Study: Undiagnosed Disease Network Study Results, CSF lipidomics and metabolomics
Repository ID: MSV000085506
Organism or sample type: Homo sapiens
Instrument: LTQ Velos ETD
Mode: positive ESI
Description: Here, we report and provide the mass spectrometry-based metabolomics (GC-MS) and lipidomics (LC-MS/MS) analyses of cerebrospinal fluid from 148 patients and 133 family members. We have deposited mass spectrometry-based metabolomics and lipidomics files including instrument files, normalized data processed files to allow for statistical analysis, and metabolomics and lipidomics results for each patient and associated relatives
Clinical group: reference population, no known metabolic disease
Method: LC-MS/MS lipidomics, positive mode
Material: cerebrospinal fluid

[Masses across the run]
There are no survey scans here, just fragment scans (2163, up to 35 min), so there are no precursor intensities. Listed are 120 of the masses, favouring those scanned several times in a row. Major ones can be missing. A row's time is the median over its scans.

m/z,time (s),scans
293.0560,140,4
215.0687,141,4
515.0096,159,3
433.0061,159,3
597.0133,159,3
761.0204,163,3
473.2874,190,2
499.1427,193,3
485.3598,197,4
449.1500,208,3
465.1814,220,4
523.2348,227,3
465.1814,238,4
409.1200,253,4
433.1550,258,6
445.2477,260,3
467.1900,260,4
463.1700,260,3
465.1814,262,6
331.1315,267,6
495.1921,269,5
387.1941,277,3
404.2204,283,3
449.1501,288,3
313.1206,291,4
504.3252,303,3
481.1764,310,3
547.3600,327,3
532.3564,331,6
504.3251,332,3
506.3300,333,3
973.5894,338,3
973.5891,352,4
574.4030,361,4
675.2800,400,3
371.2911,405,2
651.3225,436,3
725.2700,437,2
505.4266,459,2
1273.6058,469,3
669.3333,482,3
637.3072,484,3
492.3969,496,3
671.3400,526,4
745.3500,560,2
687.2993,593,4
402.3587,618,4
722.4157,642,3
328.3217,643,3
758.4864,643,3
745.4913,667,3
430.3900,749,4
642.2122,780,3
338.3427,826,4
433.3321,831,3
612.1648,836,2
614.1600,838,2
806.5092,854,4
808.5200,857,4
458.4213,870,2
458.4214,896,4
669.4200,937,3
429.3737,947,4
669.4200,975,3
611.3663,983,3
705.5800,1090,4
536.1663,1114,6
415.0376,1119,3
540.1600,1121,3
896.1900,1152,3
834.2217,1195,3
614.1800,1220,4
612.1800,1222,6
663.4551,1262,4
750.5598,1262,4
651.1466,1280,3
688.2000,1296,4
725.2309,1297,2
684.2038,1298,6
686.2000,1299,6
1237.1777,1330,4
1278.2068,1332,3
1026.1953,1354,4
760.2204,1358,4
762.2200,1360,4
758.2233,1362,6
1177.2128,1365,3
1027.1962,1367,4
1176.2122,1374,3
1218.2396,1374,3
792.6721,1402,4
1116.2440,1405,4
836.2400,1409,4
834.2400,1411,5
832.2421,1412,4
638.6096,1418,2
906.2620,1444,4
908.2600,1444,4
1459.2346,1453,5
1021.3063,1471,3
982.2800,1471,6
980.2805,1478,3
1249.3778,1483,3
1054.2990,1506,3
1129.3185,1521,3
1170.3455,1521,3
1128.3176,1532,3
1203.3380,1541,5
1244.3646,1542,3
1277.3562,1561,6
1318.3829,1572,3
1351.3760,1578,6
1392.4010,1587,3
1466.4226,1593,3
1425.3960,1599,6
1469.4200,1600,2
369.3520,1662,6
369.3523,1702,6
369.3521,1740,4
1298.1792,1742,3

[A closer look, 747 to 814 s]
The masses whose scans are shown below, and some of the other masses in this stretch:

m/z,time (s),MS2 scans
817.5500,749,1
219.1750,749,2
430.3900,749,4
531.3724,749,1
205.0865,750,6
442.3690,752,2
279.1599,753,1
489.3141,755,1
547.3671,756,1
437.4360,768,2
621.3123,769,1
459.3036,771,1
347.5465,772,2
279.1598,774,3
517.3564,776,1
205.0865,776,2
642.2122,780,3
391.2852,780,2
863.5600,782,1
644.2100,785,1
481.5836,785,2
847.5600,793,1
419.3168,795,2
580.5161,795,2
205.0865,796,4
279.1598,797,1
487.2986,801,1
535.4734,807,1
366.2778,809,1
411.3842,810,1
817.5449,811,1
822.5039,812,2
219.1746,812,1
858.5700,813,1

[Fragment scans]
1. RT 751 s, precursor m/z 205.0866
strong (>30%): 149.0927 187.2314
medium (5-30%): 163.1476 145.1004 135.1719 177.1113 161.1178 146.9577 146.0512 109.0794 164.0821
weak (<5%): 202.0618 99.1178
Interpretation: Best ion formula, uncertain: C12H13O3+. A better scan would help confirm this. Much of the strong signal is not assigned to this ion.

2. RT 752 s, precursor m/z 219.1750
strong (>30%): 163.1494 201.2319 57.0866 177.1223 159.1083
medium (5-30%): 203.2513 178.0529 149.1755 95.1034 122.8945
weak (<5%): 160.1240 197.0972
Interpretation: Best ion formula, uncertain: C15H23O+. A better scan would help confirm this.

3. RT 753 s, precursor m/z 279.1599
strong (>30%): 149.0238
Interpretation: Tentatively Dibutyl phthalate, CCCCOC(=O)c1ccccc1C(=O)OCCCC or a related isomer (C16H22O4, [M+H]+). Confidence 0.51. Likely class: Benzene and substituted derivatives.
Peak assignments:
- m/z 149.0238 C8H5O3+

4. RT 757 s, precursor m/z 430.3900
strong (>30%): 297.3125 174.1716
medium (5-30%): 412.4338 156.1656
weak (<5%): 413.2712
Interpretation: Ion formula C25H52NO4+; adduct and structure open. A better scan would help confirm this.

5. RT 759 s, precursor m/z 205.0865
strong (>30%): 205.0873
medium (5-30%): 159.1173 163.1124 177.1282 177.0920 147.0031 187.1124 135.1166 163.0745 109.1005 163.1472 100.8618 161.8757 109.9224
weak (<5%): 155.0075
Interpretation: Best ion formula, uncertain: C12H13O3+. A better scan would help confirm this.

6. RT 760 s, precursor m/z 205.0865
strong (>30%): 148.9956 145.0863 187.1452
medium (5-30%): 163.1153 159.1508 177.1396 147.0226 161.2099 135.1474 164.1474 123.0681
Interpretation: Best ion formula, uncertain: C12H13O3+. A better scan would help confirm this. Much of the strong signal is not assigned to this ion.

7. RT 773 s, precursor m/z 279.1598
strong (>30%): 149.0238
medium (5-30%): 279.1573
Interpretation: Tentatively Dibutyl phthalate, CCCCOC(=O)c1ccccc1C(=O)OCCCC or a related isomer (C16H22O4, [M+H]+). Confidence 0.52. Likely class: Benzene and substituted derivatives.
Peak assignments:
- m/z 149.0238 C8H5O3+
- m/z 279.1573 C16H23O4+ precursor

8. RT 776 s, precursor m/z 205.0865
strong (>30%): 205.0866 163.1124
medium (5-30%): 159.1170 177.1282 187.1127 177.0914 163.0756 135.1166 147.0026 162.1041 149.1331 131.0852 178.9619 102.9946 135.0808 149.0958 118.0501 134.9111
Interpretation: Best ion formula, uncertain: C12H13O3+. A better scan would help confirm this.

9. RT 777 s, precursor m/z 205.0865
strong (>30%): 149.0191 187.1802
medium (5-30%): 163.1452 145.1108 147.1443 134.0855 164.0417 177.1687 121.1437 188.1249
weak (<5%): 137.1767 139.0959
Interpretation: Ion formula C12H13O3+; adduct and structure open. A better scan would help confirm this. Much of the strong signal is not assigned to this ion.

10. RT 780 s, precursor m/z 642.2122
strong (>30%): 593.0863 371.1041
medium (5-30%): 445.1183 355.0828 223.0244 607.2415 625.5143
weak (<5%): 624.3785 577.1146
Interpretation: Likely siloxane background ion. A better scan would help confirm this. Confidence 0.93.

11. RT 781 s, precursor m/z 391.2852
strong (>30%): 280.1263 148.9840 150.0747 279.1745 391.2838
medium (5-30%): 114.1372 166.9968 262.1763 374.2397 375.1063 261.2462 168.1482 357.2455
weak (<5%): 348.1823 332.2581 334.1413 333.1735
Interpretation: Best ion formula, uncertain: C24H39O4+. A better scan would help confirm this. Much of the strong signal is not assigned to this ion.

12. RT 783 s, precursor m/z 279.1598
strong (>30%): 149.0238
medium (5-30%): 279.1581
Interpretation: Ion C16H23O4+, likely [M+H]+ of C16H22O4; structure open. Confidence 0.90. Likely class: Benzene and substituted derivatives.
Peak assignments:
- m/z 149.0238 C8H5O3+
- m/z 279.1581 C16H23O4+ precursor

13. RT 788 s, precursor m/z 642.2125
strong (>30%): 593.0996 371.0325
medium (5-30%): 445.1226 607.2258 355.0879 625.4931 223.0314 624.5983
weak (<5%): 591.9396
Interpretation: Likely siloxane background ion. A better scan would help confirm this. Confidence 0.93.

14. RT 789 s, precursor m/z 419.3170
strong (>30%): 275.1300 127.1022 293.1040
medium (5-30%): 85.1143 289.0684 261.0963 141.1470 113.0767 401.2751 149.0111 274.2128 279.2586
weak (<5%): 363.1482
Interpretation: Ion formula C26H43O4+; adduct and structure open. A better scan would help confirm this. Much of the strong signal is not assigned to this ion.

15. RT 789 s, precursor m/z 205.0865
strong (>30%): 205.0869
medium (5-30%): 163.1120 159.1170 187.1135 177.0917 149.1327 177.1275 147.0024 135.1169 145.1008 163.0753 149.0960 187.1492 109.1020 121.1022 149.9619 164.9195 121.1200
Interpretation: Best ion formula, uncertain: C12H13O3+. A better scan would help confirm this.

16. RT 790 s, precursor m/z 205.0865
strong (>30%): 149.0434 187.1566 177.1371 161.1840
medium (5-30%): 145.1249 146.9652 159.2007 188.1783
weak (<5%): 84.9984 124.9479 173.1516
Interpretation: Best ion formula, uncertain: C12H13O3+. A better scan would help confirm this. Much of the strong signal is not assigned to this ion.

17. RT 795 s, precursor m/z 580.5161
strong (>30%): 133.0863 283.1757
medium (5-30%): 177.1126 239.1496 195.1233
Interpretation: Ion C32H70NO7+, likely [M+NH4]+ of C32H66O7; structure open. Confidence 0.74. Likely class: Organooxygen compounds.
Peak assignments:
- m/z 195.1233 C8H19O5+
- m/z 239.1496 C10H23O6+
- m/z 283.1757 C12H27O7+
Ranked candidates for C32H66O7 [M+NH4]+:
- 0.28 CCCCCCCCCCOCCOCCOCCOCCOCCOCCOCCCCCCCCCC
- 0.06 CCCCCCCCCCCCCCCCCCCCOCCOCCOCCOCCOCCOCCO (in silico)
- 0.66 not listed

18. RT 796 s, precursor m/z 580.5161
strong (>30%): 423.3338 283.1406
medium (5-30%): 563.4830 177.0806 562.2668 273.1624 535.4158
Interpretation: Best ion formula, uncertain: C32H70NO7+. Confidence 0.72. Likely class: Organooxygen compounds. A better scan would help confirm this.
Peak assignments:
- m/z 423.3338 C22H47O7+
Ranked candidates for C32H66O7 [M+NH4]+:
- 0.18 CCCCCCCCCCOCCOCCOCCOCCOCCOCCOCCCCCCCCCC
- 0.04 CCCCCCCCCCCCCCCCCCCCOCCOCCOCCOCCOCCOCCO (in silico)
- 0.78 not listed

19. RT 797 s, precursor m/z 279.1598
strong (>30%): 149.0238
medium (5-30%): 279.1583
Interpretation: Ion C16H23O4+, likely [M+H]+ of C16H22O4; structure open. Confidence 0.79. Likely class: Benzene and substituted derivatives.
Peak assignments:
- m/z 149.0238 C8H5O3+
- m/z 279.1583 C16H23O4+ precursor
Ranked candidates for C16H22O4 [M+H]+:
- 0.28 Octyl hydrogen phthalate, CCCCCCCCOC(=O)c1ccccc1C(=O)O
- 0.07 Dibutyl phthalate, CCCCOC(=O)c1ccccc1C(=O)OCCCC
- 0.06 Diisobutyl phthalate, CC(C)COC(=O)c1ccccc1C(=O)OCC(C)C
- 0.59 not listed

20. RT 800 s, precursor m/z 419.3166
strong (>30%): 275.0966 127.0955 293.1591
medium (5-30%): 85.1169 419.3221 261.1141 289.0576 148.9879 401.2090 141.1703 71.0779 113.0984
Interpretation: Ion formula C26H43O4+; adduct and structure open. A better scan would help confirm this. Much of the strong signal is not assigned to this ion.

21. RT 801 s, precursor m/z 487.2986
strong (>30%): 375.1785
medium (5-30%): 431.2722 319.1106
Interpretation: Ion formula C29H44O4P+; adduct and structure open. A better scan would help confirm this. Much of the strong signal is not assigned to this ion.

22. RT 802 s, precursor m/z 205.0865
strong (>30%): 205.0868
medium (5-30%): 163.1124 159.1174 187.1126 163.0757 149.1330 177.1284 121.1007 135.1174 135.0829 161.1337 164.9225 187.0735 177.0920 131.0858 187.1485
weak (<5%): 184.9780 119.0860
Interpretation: Best ion formula, uncertain: C12H13O3+. A better scan would help confirm this.

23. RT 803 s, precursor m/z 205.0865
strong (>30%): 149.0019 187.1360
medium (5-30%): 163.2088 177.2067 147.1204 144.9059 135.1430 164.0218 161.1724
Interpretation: Best ion formula, uncertain: C12H13O3+. A better scan would help confirm this. Much of the strong signal is not assigned to this ion.

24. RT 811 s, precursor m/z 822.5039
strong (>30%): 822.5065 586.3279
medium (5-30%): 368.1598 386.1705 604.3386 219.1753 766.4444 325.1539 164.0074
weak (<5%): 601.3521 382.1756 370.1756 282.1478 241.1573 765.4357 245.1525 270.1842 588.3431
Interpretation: Ion C48H69N3NaO7+, likely [M+Na]+ of C48H69N3O7; structure open. Confidence 0.89.
Peak assignments:
- m/z 164.0074 C4H3N3NaO3+
- m/z 219.1753 C15H23O+
- m/z 241.1573 C15H22NaO+
- m/z 270.1842 C16H25NNaO+
- m/z 282.1478 C16H21NNaO2+
- m/z 766.4444 C44H61N3NaO7+
- m/z 822.5065 C48H69N3NaO7+ precursor
Ranked candidates for C48H69N3O7 [M+Na]+:
- 0.07 CC(C)(C)c1cc(Cn2c(=O)n(Cc3cc(C(C)(C)C)c(O)c(C(C)(C)C)c3)c(=O)n(Cc3cc(C(C)(C)C)c(O)c(C(C)(C)CO)c3)c2=O)cc(C(C)(C)C)c1O (in silico)
- 0.04 CC(C)(C)c1cc(Cn2c(=O)n(Cc3cc(C(C)(C)C)c(O)c(C(C)(C)C)c3)c(=O)n(C(O)c3cc(C(C)(C)C)c(O)c(C(C)(C)C)c3)c2=O)cc(C(C)(C)C)c1O (in silico)
- 0.04 CC(C)(C)c1cc(Cn2c(=O)n(Cc3cc(C(C)(C)C)c(O)c(C(C)(C)C)c3)c(=O)n(Cc3cc(C(C)(C)C)c(O)c(C(C)(C)C)c3O)c2=O)cc(C(C)(C)C)c1O (in silico)
- 0.85 not listed

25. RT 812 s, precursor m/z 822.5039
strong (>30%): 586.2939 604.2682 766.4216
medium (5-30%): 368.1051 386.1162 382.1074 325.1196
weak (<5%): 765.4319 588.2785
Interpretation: Ion C48H69N3NaO7+, likely [M+Na]+ of C48H69N3O7; structure open. A better scan would help confirm this. Confidence 0.83.
Peak assignments:
- m/z 586.2939 C34H40N3O6+
Ranked candidates for C48H69N3O7 [M+Na]+:
- 0.05 CC(C)(C)c1cc(Cn2c(=O)n(Cc3cc(C(C)(C)C)c(O)c(C(C)(C)C)c3)c(=O)n(Cc3cc(C(C)(C)C)c(O)c(C(C)(C)CO)c3)c2=O)cc(C(C)(C)C)c1O (in silico)
- 0.03 CC(C)(C)c1cc(Cn2c(=O)n(Cc3cc(C(C)(C)C)c(O)c(C(C)(C)C)c3)c(=O)n(C(O)c3cc(C(C)(C)C)c(O)c(C(C)(C)C)c3)c2=O)cc(C(C)(C)C)c1O (in silico)
- 0.03 CC(C)(C)c1cc(Cn2c(=O)n(Cc3cc(C(C)(C)C)c(O)c(C(C)(C)C)c3)c(=O)n(Cc3cc(C(C)(C)C)c(O)c(C(C)(C)C)c3O)c2=O)cc(C(C)(C)C)c1O (in silico)
- 0.89 not listed

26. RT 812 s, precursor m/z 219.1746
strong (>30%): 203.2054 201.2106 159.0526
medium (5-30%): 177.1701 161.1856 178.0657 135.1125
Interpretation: Best ion formula, uncertain: C15H23O+.

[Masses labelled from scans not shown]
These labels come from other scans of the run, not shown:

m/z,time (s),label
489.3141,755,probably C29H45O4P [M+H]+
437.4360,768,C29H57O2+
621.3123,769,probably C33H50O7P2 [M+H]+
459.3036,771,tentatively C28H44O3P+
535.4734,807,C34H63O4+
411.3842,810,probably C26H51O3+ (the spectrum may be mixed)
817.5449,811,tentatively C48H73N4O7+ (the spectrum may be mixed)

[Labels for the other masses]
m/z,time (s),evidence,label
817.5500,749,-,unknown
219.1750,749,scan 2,tentatively C15H23O+
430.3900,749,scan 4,probably C25H52NO4+
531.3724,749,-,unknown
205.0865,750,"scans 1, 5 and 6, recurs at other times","tentatively C12H13O3+ (the spectrum may be mixed) (perhaps background, or a peak's tail)"
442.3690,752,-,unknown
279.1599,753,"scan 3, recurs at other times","tentatively Dibutyl phthalate or an isomer, C16H22O4 [M+H]+, usually a lab contaminant (perhaps background, or a peak's tail)"
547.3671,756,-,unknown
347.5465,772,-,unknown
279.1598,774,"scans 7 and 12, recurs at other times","tentatively Dibutyl phthalate or an isomer, C16H22O4 [M+H]+, usually a lab contaminant (perhaps background, or a peak's tail)"
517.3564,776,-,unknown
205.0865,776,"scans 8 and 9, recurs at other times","tentatively C12H13O3+ (perhaps background, or a peak's tail)"
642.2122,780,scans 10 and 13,probably a siloxane background ion
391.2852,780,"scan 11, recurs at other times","tentatively C24H39O4+ (the spectrum may be mixed) (perhaps background, or a peak's tail)"
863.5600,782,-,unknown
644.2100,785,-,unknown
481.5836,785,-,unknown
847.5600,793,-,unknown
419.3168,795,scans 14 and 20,probably C26H43O4+ (the spectrum may be mixed)
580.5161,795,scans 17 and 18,probably C32H66O7 [M+NH4]+
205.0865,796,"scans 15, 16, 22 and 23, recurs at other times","tentatively C12H13O3+ (perhaps background, or a peak's tail)"
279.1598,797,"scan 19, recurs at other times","probably C16H22O4 [M+H]+ (perhaps background, or a peak's tail)"
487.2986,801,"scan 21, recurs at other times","probably C29H44O4P+ (the spectrum may be mixed) (perhaps background, or a peak's tail)"
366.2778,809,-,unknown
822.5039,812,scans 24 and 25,probably C48H69N3O7 [M+Na]+
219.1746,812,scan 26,tentatively C15H23O+
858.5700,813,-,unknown